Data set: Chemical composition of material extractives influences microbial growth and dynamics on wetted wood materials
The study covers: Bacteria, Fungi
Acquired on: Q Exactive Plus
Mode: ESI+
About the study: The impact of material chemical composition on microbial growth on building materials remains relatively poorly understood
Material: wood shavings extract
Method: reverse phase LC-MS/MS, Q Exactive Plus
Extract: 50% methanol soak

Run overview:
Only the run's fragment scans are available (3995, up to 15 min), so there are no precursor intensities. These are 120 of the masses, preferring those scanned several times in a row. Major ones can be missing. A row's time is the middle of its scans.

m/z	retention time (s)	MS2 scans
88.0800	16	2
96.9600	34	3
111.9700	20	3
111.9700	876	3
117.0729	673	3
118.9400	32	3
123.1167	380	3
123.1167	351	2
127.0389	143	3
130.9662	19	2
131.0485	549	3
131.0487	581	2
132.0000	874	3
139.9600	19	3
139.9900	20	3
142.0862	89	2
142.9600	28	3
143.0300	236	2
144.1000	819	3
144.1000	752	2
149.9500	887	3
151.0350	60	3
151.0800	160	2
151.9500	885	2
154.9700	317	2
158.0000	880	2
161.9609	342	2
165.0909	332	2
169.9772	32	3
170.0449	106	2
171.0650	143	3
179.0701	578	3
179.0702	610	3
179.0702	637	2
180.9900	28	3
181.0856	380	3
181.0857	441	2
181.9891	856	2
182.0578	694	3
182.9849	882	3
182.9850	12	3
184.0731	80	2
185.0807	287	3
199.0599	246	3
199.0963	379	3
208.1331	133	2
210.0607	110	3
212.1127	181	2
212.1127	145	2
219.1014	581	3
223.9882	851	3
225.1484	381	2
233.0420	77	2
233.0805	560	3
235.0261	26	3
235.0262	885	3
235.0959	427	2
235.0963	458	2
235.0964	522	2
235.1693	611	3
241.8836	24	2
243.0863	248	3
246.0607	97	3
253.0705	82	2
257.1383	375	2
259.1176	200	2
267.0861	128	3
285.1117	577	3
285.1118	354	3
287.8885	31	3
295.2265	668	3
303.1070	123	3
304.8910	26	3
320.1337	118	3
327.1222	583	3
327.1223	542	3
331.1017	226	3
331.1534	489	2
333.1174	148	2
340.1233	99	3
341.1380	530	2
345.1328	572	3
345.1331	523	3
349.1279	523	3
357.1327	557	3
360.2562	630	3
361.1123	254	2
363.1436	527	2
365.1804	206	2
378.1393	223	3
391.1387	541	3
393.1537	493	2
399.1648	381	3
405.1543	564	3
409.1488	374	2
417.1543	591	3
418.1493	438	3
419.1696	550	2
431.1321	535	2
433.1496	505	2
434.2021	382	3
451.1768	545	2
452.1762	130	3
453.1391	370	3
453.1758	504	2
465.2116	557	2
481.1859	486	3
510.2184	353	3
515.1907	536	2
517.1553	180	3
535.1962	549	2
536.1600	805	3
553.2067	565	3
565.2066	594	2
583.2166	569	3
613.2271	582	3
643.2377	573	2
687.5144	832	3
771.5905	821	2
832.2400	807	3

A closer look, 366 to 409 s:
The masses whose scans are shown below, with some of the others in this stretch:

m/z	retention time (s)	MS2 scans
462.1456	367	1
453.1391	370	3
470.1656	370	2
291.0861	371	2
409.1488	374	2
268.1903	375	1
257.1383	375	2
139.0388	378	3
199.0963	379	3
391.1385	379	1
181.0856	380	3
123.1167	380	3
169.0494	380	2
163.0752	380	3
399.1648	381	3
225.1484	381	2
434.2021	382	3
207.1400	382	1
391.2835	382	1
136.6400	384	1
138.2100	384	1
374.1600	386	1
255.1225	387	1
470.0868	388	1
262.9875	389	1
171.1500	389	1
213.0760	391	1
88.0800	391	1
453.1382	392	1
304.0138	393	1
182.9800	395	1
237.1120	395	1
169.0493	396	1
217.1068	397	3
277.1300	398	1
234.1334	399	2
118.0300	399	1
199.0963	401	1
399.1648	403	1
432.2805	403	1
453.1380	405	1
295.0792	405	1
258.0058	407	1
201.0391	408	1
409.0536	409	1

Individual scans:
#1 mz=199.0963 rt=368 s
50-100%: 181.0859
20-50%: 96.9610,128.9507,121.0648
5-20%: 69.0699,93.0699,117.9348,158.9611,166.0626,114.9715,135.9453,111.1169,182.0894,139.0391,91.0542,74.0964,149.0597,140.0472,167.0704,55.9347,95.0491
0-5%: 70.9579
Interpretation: Likely formula C10H14O4 ([M+H]+, ion C10H15O4+). Estimated probability 0.98. Class: Phenols.
Peak formulas, by exact mass: 69.0699: C5H9+ | 91.0542: C7H7+ | 93.0699: C7H9+ | 95.0491: C6H7O+ | 111.1169: C8H15+ (C2O4 lost) | 121.0648: C8H9O+ (C2H6O3 lost) | 139.0391: C7H7O3+ (C3H8O lost) | 149.0597: C9H9O2+ | 166.0626: C9H10O3+• | 167.0704: C9H11O3+ (CH4O lost) | 181.0859: C10H13O3+ (H2O lost)

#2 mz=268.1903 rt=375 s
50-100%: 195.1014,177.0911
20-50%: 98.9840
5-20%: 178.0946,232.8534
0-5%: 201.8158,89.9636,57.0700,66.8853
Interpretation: Ion formula C15H26NO3+; adduct and structure open. Estimated probability 0.99.
Peak formulas, by exact mass: 195.1014: C11H15O3+ (C4H11N lost)

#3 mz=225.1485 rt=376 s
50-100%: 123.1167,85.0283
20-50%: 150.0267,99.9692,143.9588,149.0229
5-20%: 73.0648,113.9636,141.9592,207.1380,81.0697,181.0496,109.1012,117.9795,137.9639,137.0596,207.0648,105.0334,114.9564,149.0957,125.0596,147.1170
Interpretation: Ion formula C13H21O3+; adduct and structure open. Estimated probability 0.98.
Chance of each structure for C13H20O3 [M+H]+: 15% CC(=O)CC(=O)C1=C(C)CC(O)CC1(C)C | 85% other
Peak formulas, by exact mass: 73.0648: C4H9O+ | 81.0697: C6H9+ | 85.0283: C4H5O2+ | 105.0334: C7H5O+ | 109.1012: C8H13+ | 123.1167: C9H15+ | 125.0596: C7H9O2+ | 137.0596: C8H9O2+ (C5H12O lost) | 147.1170: C11H15+ (C2H6O3 lost) | 149.0957: C10H13O+ (C3H8O2 lost) | 207.1380: C13H19O2+ (H2O lost)

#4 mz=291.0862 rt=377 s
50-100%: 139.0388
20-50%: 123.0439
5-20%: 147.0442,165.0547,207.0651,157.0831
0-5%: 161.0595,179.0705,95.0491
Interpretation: Level 2: epicatechin | C15H14O6 | [M+H]+ | c1(O)ccc(C2Oc3cc(O)cc(O)c3CC2O)cc1O Ambiguous: 3`,4,4`,5,7-Pentahydroxyflavan (Oc1cc(O)c2c(c1)OC(c1ccc(O)c(O)c1)CC2O) fits too. Compound class: Phenylpropanoids and polyketides > Flavonoids.
Peak formulas, by exact mass: 95.0491: C6H7O+ | 123.0439: C7H7O2+ | 139.0388: C7H7O3+ | 147.0442: C9H7O2+ | 161.0595: C10H9O2+ | 165.0547: C9H9O3+ | 179.0705: C10H11O3+ | 207.0651: C11H11O4+ (C4H4O2 lost)

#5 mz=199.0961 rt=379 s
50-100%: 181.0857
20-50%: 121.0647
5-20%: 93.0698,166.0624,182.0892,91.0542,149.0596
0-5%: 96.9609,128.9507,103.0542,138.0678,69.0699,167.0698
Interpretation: Ion formula C10H15O4+; adduct and structure open. Estimated probability 1.00. Class: Phenols.
Peak formulas, by exact mass: 91.0542: C7H7+ | 93.0698: C7H9+ | 121.0647: C8H9O+ (C2H6O3 lost) | 149.0596: C9H9O2+ | 166.0624: C9H10O3+• | 181.0857: C10H13O3+ (H2O lost)

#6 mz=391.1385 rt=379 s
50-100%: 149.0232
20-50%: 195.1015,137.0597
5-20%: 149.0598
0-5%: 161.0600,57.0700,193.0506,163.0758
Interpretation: Likely formula C20H22O8 ([M+H]+, ion C20H23O8+). Estimated probability 0.73.
Peak formulas, by exact mass: 137.0597: C8H9O2+ | 149.0232: C8H5O3+ | 149.0598: C9H9O2+ | 195.1015: C11H15O3+

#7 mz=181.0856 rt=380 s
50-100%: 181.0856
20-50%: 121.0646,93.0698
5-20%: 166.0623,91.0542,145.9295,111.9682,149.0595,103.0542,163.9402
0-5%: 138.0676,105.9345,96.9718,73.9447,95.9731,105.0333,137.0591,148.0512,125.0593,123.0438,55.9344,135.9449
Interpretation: Appears at about the same time as scan 1, and the two masses fit one molecule, C10H14O4, as [M+H]+ there and [M+H-H2O]+ here. So this ion is probably C10H13O3+.
Peak formulas, by exact mass: 91.0542: C7H7+ (C3H6O3 lost) | 93.0698: C7H9+ (C3H4O3 lost) | 103.0542: C8H7+ (C2H6O3 lost) | 105.0333: C7H5O+ (C3H8O2 lost) | 121.0646: C8H9O+ (C2H4O2 lost) | 123.0438: C7H7O2+ (C3H6O lost) | 125.0593: C7H9O2+ (C3H4O lost) | 137.0591: C8H9O2+ (C2H4O lost) | 138.0676: C8H10O2+• | 149.0595: C9H9O2+ (CH4O lost) | 166.0623: C9H10O3+• | 181.0856: C10H13O3+ precursor

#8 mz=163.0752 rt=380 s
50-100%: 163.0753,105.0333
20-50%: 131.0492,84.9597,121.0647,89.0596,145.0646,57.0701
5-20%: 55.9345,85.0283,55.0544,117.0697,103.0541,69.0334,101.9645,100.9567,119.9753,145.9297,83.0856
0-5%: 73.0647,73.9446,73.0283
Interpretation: Ion formula C10H11O2+; adduct and structure open. Possibly formed in the source. Estimated probability 1.00.
Peak formulas, by exact mass: 55.0544: C4H7+ | 69.0334: C4H5O+ (C6H6O lost) | 73.0283: C3H5O2+ (C7H6 lost) | 85.0283: C4H5O2+ (C6H6 lost) | 103.0541: C8H7+ (C2H4O2 lost) | 105.0333: C7H5O+ (C3H6O lost) | 117.0697: C9H9+ (CH2O2 lost) | 121.0647: C8H9O+ (C2H2O lost) | 131.0492: C9H7O+ (CH4O lost) | 145.0646: C10H9O+ (H2O lost) | 163.0753: C10H11O2+ precursor

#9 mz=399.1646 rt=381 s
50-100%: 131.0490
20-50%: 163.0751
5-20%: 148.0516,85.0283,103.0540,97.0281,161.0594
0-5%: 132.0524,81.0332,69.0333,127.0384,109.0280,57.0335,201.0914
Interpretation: [M+H-H2O]+ of C19H28O10; a weak lead is COc1cc(C=CCO)ccc1OC(CO)COC1OC(CO)C(O)C(O)C1O or something close to it. Estimated probability 0.50.
Chance of each structure for C19H28O10 [M+H-H2O]+: 14% COc1cc(C=CCO)ccc1OC(CO)COC1OC(CO)C(O)C(O)C1O | 4% COc1cc(C=CCOC(CO)COC2OC(CO)C(O)C(O)C2O)ccc1O | 82% other
Peak formulas, by exact mass: 85.0283: C4H5O2+ | 97.0281: C5H5O2+ | 103.0540: C8H7+ | 131.0490: C9H7O+ | 148.0516: C9H8O2+• | 161.0594: C10H9O2+ | 163.0751: C10H11O2+

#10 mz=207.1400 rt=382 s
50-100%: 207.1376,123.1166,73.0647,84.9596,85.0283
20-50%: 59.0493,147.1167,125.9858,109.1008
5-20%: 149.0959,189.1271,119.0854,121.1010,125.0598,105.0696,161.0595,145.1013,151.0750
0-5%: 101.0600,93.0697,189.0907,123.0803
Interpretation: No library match. No confident formula. By mass alone: 145.1013 C11H13+, 125.0598 C7H9O2+, 101.0600 C5H9O2+, 59.0493 C3H7O+.

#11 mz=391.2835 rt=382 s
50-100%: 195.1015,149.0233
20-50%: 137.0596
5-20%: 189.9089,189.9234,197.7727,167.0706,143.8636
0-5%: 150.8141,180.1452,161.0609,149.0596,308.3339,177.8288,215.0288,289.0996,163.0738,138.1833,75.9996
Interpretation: Likely formula C24H38O4 ([M+H]+, ion C24H39O4+). Estimated probability 0.78. Class: Benzene and substituted derivatives.
Peak formulas, by exact mass: 137.0596: C8H9O2+ | 149.0233: C8H5O3+ | 149.0596: C9H9O2+ | 167.0706: C9H11O3+ | 195.1015: C11H15O3+

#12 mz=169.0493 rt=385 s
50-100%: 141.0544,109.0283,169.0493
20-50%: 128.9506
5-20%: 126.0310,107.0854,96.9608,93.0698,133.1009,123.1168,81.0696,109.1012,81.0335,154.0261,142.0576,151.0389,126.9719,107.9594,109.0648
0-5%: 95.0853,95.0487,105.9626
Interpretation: Likely formula C8H8O4 ([M+H]+, ion C8H9O4+). Estimated probability 0.99.
Chance of each structure for C8H8O4 [M+H]+: 16% 2,6-Dimethoxyquinone, COC1=CC(=O)C=C(OC)C1=O | 10% 2,5-Dimethoxy-1,4-benzoquinone, COC1=CC(=O)C(OC)=CC1=O | 4% 4,5-dimethoxycyclohexa-3,5-diene-1,2-dione, COC1=CC(=O)C(=O)C=C1OC | 4% 3,5-dimethoxycyclohexa-3,5-diene-1,2-dione, COC1=CC(=O)C(=O)C(OC)=C1 | 66% other
Peak formulas, by exact mass: 81.0335: C5H5O+ (C3H4O3 lost) | 81.0696: C6H9+ (C2O4 lost) | 95.0487: C6H7O+ (C2H2O3 lost) | 109.0283: C6H5O2+ (C2H4O2 lost) | 126.0310: C6H6O3+• | 141.0544: C7H9O3+ (CO lost) | 151.0389: C8H7O3+ (H2O lost) | 169.0493: C8H9O4+ precursor

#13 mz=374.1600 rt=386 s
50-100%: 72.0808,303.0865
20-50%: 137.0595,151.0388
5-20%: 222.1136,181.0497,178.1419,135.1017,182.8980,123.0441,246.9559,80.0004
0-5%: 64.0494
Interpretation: Likely formula C20H23NO6 ([M+H]+, ion C20H24NO6+). Estimated probability 0.94. Class: Flavonoids.
Peak formulas, by exact mass: 72.0808: C4H10N+ | 123.0441: C7H7O2+ | 135.1017: C6H15O3+ | 137.0595: C8H9O2+ | 151.0388: C8H7O3+ | 181.0497: C9H9O4+ | 303.0865: C16H15O6+ (C4H9N lost)

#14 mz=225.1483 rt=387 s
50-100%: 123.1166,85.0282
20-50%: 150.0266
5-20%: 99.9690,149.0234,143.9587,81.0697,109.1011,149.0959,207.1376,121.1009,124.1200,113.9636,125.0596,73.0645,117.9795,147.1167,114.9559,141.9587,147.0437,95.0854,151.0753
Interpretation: Likely formula C13H20O3 ([M+H]+, ion C13H21O3+). Estimated probability 0.79.
Chance of each structure for C13H20O3 [M+H]+: 21% CC(=O)CC(=O)C1=C(C)CC(O)CC1(C)C | 79% other
Peak formulas, by exact mass: 73.0645: C4H9O+ | 81.0697: C6H9+ | 85.0282: C4H5O2+ | 95.0854: C7H11+ | 109.1011: C8H13+ | 121.1009: C9H13+ | 123.1166: C9H15+ | 125.0596: C7H9O2+ | 147.1167: C11H15+ (C2H6O3 lost) | 149.0959: C10H13O+ (C3H8O2 lost) | 151.0753: C9H11O2+ (C4H10O lost) | 207.1376: C13H19O2+ (H2O lost)

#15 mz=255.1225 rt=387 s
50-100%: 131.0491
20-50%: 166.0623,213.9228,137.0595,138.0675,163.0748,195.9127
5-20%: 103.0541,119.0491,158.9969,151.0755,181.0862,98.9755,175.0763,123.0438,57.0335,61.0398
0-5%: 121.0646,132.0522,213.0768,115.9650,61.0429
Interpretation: Likely formula C13H18O5 ([M+H]+, ion C13H19O5+). Estimated probability 0.86.
Peak formulas, by exact mass: 57.0335: C3H5O+ | 103.0541: C8H7+ | 119.0491: C8H7O+ | 121.0646: C8H9O+ | 123.0438: C7H7O2+ | 131.0491: C9H7O+ | 137.0595: C8H9O2+ | 138.0675: C8H10O2+• | 151.0755: C9H11O2+ | 163.0748: C10H11O2+ (C3H8O3 lost) | 166.0623: C9H10O3+• | 181.0862: C10H13O3+ (C3H6O2 lost)

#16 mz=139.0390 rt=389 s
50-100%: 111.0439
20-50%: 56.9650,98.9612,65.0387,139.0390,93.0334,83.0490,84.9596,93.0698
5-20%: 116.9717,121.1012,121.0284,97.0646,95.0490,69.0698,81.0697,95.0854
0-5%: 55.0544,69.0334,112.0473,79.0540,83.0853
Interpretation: Ion formula C7H7O3+; adduct and structure open. Estimated probability 1.00.
Peak formulas, by exact mass: 55.0544: C4H7+ (C3O3 lost) | 65.0387: C5H5+ (C2H2O3 lost) | 69.0334: C4H5O+ (C3H2O2 lost) | 83.0490: C5H7O+ (C2O2 lost) | 93.0334: C6H5O+ (CH2O2 lost) | 95.0490: C6H7O+ (CO2 lost) | 111.0439: C6H7O2+ (CO lost) | 121.0284: C7H5O2+ (H2O lost) | 139.0390: C7H7O3+ precursor

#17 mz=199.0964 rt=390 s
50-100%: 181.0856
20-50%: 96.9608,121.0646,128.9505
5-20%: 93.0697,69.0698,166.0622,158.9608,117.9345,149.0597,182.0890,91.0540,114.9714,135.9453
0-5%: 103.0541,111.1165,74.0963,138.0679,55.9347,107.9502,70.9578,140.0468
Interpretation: Likely formula C10H14O4 ([M+H]+, ion C10H15O4+). Estimated probability 0.99. Class: Phenols.
Peak formulas, by exact mass: 69.0698: C5H9+ | 91.0540: C7H7+ | 93.0697: C7H9+ | 103.0541: C8H7+ | 121.0646: C8H9O+ (C2H6O3 lost) | 149.0597: C9H9O2+ | 181.0856: C10H13O3+ (H2O lost)

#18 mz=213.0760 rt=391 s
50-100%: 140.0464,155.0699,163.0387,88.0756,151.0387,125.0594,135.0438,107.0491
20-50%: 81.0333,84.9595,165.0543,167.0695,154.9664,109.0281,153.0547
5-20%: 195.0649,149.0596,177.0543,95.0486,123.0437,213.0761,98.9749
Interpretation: Likely formula C10H12O5 ([M+H]+, ion C10H13O5+). Estimated probability 0.98.
Chance of each structure for C10H12O5 [M+H]+: 17% Danielone, COc1cc(C(=O)CO)cc(OC)c1O | 83% other
Peak formulas, by exact mass: 81.0333: C5H5O+ | 95.0486: C6H7O+ | 107.0491: C7H7O+ | 109.0281: C6H5O2+ | 123.0437: C7H7O2+ (C3H6O3 lost) | 125.0594: C7H9O2+ (C3H4O3 lost) | 135.0438: C8H7O2+ (C2H6O3 lost) | 140.0464: C7H8O3+• | 149.0596: C9H9O2+ (CH2O2 + H2O lost) | 151.0387: C8H7O3+ (C2H6O2 lost) | 153.0547: C8H9O3+ (C2H4O2 lost) | 155.0699: C8H11O3+ (C2H2O2 lost) | 163.0387: C9H7O3+ | 165.0543: C9H9O3+ (CH4O2 lost) | 167.0695: C9H11O3+ (CH2O2 lost) | 177.0543: C10H9O3+ (2 H2O lost) | 195.0649: C10H11O4+ (H2O lost) | 213.0761: C10H13O5+ precursor

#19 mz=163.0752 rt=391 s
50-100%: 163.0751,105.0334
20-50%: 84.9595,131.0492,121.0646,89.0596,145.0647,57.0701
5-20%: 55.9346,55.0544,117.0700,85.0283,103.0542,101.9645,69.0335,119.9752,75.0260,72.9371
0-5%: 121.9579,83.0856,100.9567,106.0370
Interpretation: Ion formula C10H11O2+; adduct and structure open. Estimated probability 1.00.
Peak formulas, by exact mass: 55.0544: C4H7+ | 69.0335: C4H5O+ (C6H6O lost) | 85.0283: C4H5O2+ (C6H6 lost) | 103.0542: C8H7+ (C2H4O2 lost) | 105.0334: C7H5O+ (C3H6O lost) | 117.0700: C9H9+ (CH2O2 lost) | 121.0646: C8H9O+ (C2H2O lost) | 131.0492: C9H7O+ (CH4O lost) | 145.0647: C10H9O+ (H2O lost) | 163.0751: C10H11O2+ precursor

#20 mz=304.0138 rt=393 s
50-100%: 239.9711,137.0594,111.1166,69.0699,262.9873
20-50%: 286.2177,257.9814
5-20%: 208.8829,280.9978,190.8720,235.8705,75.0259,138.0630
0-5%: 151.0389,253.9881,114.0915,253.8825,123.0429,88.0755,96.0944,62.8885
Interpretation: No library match. No confident formula. By mass alone: 69.0699 C5H9+.

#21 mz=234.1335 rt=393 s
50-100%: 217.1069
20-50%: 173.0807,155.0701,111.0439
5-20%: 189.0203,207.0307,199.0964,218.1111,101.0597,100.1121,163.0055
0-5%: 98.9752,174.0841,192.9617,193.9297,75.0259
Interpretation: Ion formula C10H20NO5+; adduct and structure open. Estimated probability 1.00.
Peak formulas, by exact mass: 101.0597: C5H9O2+ | 111.0439: C6H7O2+ | 155.0701: C8H11O3+ | 173.0807: C8H13O4+ (C2H7NO lost) | 199.0964: C10H15O4+ (H2O + NH3 lost) | 217.1069: C10H17O5+ (NH3 lost)

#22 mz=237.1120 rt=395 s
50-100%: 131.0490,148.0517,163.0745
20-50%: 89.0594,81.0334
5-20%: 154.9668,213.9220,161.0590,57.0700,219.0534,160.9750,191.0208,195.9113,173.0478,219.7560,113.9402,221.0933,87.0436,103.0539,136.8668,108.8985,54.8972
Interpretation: Ion formula C13H17O4+; adduct and structure open. Estimated probability 0.95.
Peak formulas, by exact mass: 57.0700: C4H9+ | 81.0334: C5H5O+ | 87.0436: C4H7O2+ | 89.0594: C4H9O2+ | 103.0539: C8H7+ | 131.0490: C9H7O+ | 148.0517: C9H8O2+• | 161.0590: C10H9O2+ (C3H8O2 lost) | 163.0745: C10H11O2+ (C3H6O2 lost)

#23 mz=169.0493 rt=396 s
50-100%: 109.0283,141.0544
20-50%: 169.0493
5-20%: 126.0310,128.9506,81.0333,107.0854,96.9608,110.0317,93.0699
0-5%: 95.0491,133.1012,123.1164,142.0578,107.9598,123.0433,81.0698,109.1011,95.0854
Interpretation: Likely formula C8H8O4 ([M+H]+, ion C8H9O4+). Estimated probability 0.98.
Chance of each structure for C8H8O4 [M+H]+: 16% 2,6-Dimethoxyquinone, COC1=CC(=O)C=C(OC)C1=O | 10% 2,5-Dimethoxy-1,4-benzoquinone, COC1=CC(=O)C(OC)=CC1=O | 4% 4,5-dimethoxycyclohexa-3,5-diene-1,2-dione, COC1=CC(=O)C(=O)C=C1OC | 4% 3,5-dimethoxycyclohexa-3,5-diene-1,2-dione, COC1=CC(=O)C(=O)C(OC)=C1 | 66% other
Peak formulas, by exact mass: 81.0333: C5H5O+ (C3H4O3 lost) | 95.0491: C6H7O+ (C2H2O3 lost) | 109.0283: C6H5O2+ (C2H4O2 lost) | 126.0310: C6H6O3+• | 141.0544: C7H9O3+ (CO lost) | 169.0493: C8H9O4+ precursor

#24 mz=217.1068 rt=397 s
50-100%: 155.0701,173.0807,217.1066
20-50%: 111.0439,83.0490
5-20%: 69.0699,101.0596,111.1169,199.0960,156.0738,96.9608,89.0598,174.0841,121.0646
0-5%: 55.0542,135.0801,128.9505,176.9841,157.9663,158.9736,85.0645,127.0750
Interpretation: Ion formula C10H17O5+; adduct and structure open. Estimated probability 0.99.
Peak formulas, by exact mass: 55.0542: C4H7+ | 69.0699: C5H9+ | 83.0490: C5H7O+ | 89.0598: C4H9O2+ | 101.0596: C5H9O2+ | 111.0439: C6H7O2+ | 111.1169: C8H15+ | 121.0646: C8H9O+ | 135.0801: C9H11O+ | 155.0701: C8H11O3+ (C2H6O2 lost) | 173.0807: C8H13O4+ (C2H4O lost) | 199.0960: C10H15O4+ (H2O lost) | 217.1066: C10H17O5+ precursor

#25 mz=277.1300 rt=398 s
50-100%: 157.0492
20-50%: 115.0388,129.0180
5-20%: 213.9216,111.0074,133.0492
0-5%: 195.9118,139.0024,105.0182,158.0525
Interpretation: C12H20O7, seen as [M+H]+; assigned to Triethyl citrate, CCOC(=O)CC(O)(CC(=O)OCC)C(=O)OCC. Estimated probability 0.92. Class: Carboxylic acids and derivatives.
Chance of each structure for C12H20O7 [M+H]+: 92% Triethyl citrate, CCOC(=O)CC(O)(CC(=O)OCC)C(=O)OCC | 8% other
Peak formulas, by exact mass: 111.0074: C5H3O3+ | 115.0388: C5H7O3+ | 129.0180: C5H5O4+ | 133.0492: C5H9O4+ | 157.0492: C7H9O4+

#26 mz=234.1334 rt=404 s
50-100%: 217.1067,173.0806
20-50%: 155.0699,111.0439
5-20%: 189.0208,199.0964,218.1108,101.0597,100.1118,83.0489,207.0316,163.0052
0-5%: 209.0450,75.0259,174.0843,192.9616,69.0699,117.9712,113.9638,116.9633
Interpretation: Ion formula C10H20NO5+; adduct and structure open. Estimated probability 1.00.
Peak formulas, by exact mass: 83.0489: C5H7O+ | 101.0597: C5H9O2+ | 111.0439: C6H7O2+ | 155.0699: C8H11O3+ | 173.0806: C8H13O4+ (C2H7NO lost) | 199.0964: C10H15O4+ (H2O + NH3 lost) | 217.1067: C10H17O5+ (NH3 lost)

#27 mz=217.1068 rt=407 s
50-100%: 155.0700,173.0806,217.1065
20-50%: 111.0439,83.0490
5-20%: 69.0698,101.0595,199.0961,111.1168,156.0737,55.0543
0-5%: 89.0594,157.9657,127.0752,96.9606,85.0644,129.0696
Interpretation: Ion formula C10H17O5+; adduct and structure open. Estimated probability 0.99.
Peak formulas, by exact mass: 55.0543: C4H7+ | 69.0698: C5H9+ | 83.0490: C5H7O+ | 89.0594: C4H9O2+ | 101.0595: C5H9O2+ | 111.0439: C6H7O2+ | 111.1168: C8H15+ | 155.0700: C8H11O3+ (C2H6O2 lost) | 173.0806: C8H13O4+ (C2H4O lost) | 199.0961: C10H15O4+ (H2O lost) | 217.1065: C10H17O5+ precursor

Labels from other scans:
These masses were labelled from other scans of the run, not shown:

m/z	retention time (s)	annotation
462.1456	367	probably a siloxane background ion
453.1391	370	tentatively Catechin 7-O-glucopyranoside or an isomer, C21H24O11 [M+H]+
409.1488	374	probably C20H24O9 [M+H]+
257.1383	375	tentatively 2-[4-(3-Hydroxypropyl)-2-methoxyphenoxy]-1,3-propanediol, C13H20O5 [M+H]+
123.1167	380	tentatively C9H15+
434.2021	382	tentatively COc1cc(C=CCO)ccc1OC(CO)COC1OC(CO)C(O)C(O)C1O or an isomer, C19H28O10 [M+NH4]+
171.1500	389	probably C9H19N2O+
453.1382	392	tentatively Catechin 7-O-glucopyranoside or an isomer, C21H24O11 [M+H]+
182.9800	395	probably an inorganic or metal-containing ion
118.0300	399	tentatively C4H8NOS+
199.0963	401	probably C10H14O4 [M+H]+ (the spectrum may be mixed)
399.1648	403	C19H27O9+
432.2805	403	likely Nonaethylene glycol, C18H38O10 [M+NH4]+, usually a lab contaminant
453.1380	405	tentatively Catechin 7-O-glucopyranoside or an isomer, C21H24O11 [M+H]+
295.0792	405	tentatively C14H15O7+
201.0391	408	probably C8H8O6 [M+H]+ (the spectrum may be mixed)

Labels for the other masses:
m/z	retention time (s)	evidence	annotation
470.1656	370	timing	probably [M+NH4]+ of the molecule that gives 453.1391 (tentatively Catechin 7-O-glucopyranoside or an isomer)
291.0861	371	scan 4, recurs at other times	putatively epicatechin or an isomer, C15H14O6 [M+H]+ (perhaps background, or a peak's tail)
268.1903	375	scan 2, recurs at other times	C15H26NO3+ (perhaps background, or a peak's tail)
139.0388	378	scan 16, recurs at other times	C7H7O3+ (perhaps background, or a peak's tail)
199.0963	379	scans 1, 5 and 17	probably C10H14O4 [M+H]+
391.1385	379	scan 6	probably C20H22O8 [M+H]+
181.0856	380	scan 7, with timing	probably [M+H-H2O]+ of the molecule that gives 199.0963 (C10H14O4)
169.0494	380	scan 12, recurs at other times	probably C8H8O4 [M+H]+ (perhaps background, or a peak's tail)
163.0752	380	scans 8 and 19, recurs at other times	C10H11O2+ (perhaps background, or a peak's tail)
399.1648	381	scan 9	tentatively COc1cc(C=CCO)ccc1OC(CO)COC1OC(CO)C(O)C(O)C1O or an isomer, C19H28O10 [M+H-H2O]+
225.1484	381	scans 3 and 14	probably C13H20O3 [M+H]+
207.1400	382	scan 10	unlabelled
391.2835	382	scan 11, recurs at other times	probably C24H38O4 [M+H]+ (perhaps background, or a peak's tail)
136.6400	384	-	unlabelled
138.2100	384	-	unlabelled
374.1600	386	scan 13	probably C20H23NO6 [M+H]+
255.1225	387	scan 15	probably C13H18O5 [M+H]+
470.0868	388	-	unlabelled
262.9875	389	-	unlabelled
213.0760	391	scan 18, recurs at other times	probably C10H12O5 [M+H]+ (perhaps background, or a peak's tail)
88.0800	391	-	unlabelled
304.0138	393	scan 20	unlabelled
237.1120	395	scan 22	C13H17O4+
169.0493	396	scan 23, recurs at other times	probably C8H8O4 [M+H]+ (perhaps background, or a peak's tail)
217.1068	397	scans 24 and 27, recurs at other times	C10H17O5+ (perhaps background, or a peak's tail)
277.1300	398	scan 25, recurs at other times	Triethyl citrate, C12H20O7 [M+H]+, usually a lab contaminant (perhaps background, or a peak's tail)
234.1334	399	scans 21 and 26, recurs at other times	C10H20NO5+ (perhaps background, or a peak's tail)
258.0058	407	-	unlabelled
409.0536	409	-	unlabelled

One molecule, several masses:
- At 370 s, 2 masses probably come from one molecule, tentatively Catechin 7-O-glucopyranoside or an isomer (C21H24O11): 453.1391 [M+H]+ and 470.1656 [M+NH4]+.
- At 379 s, 2 masses probably come from one molecule, C10H14O4: 199.0963 [M+H]+ and 181.0856 [M+H-H2O]+.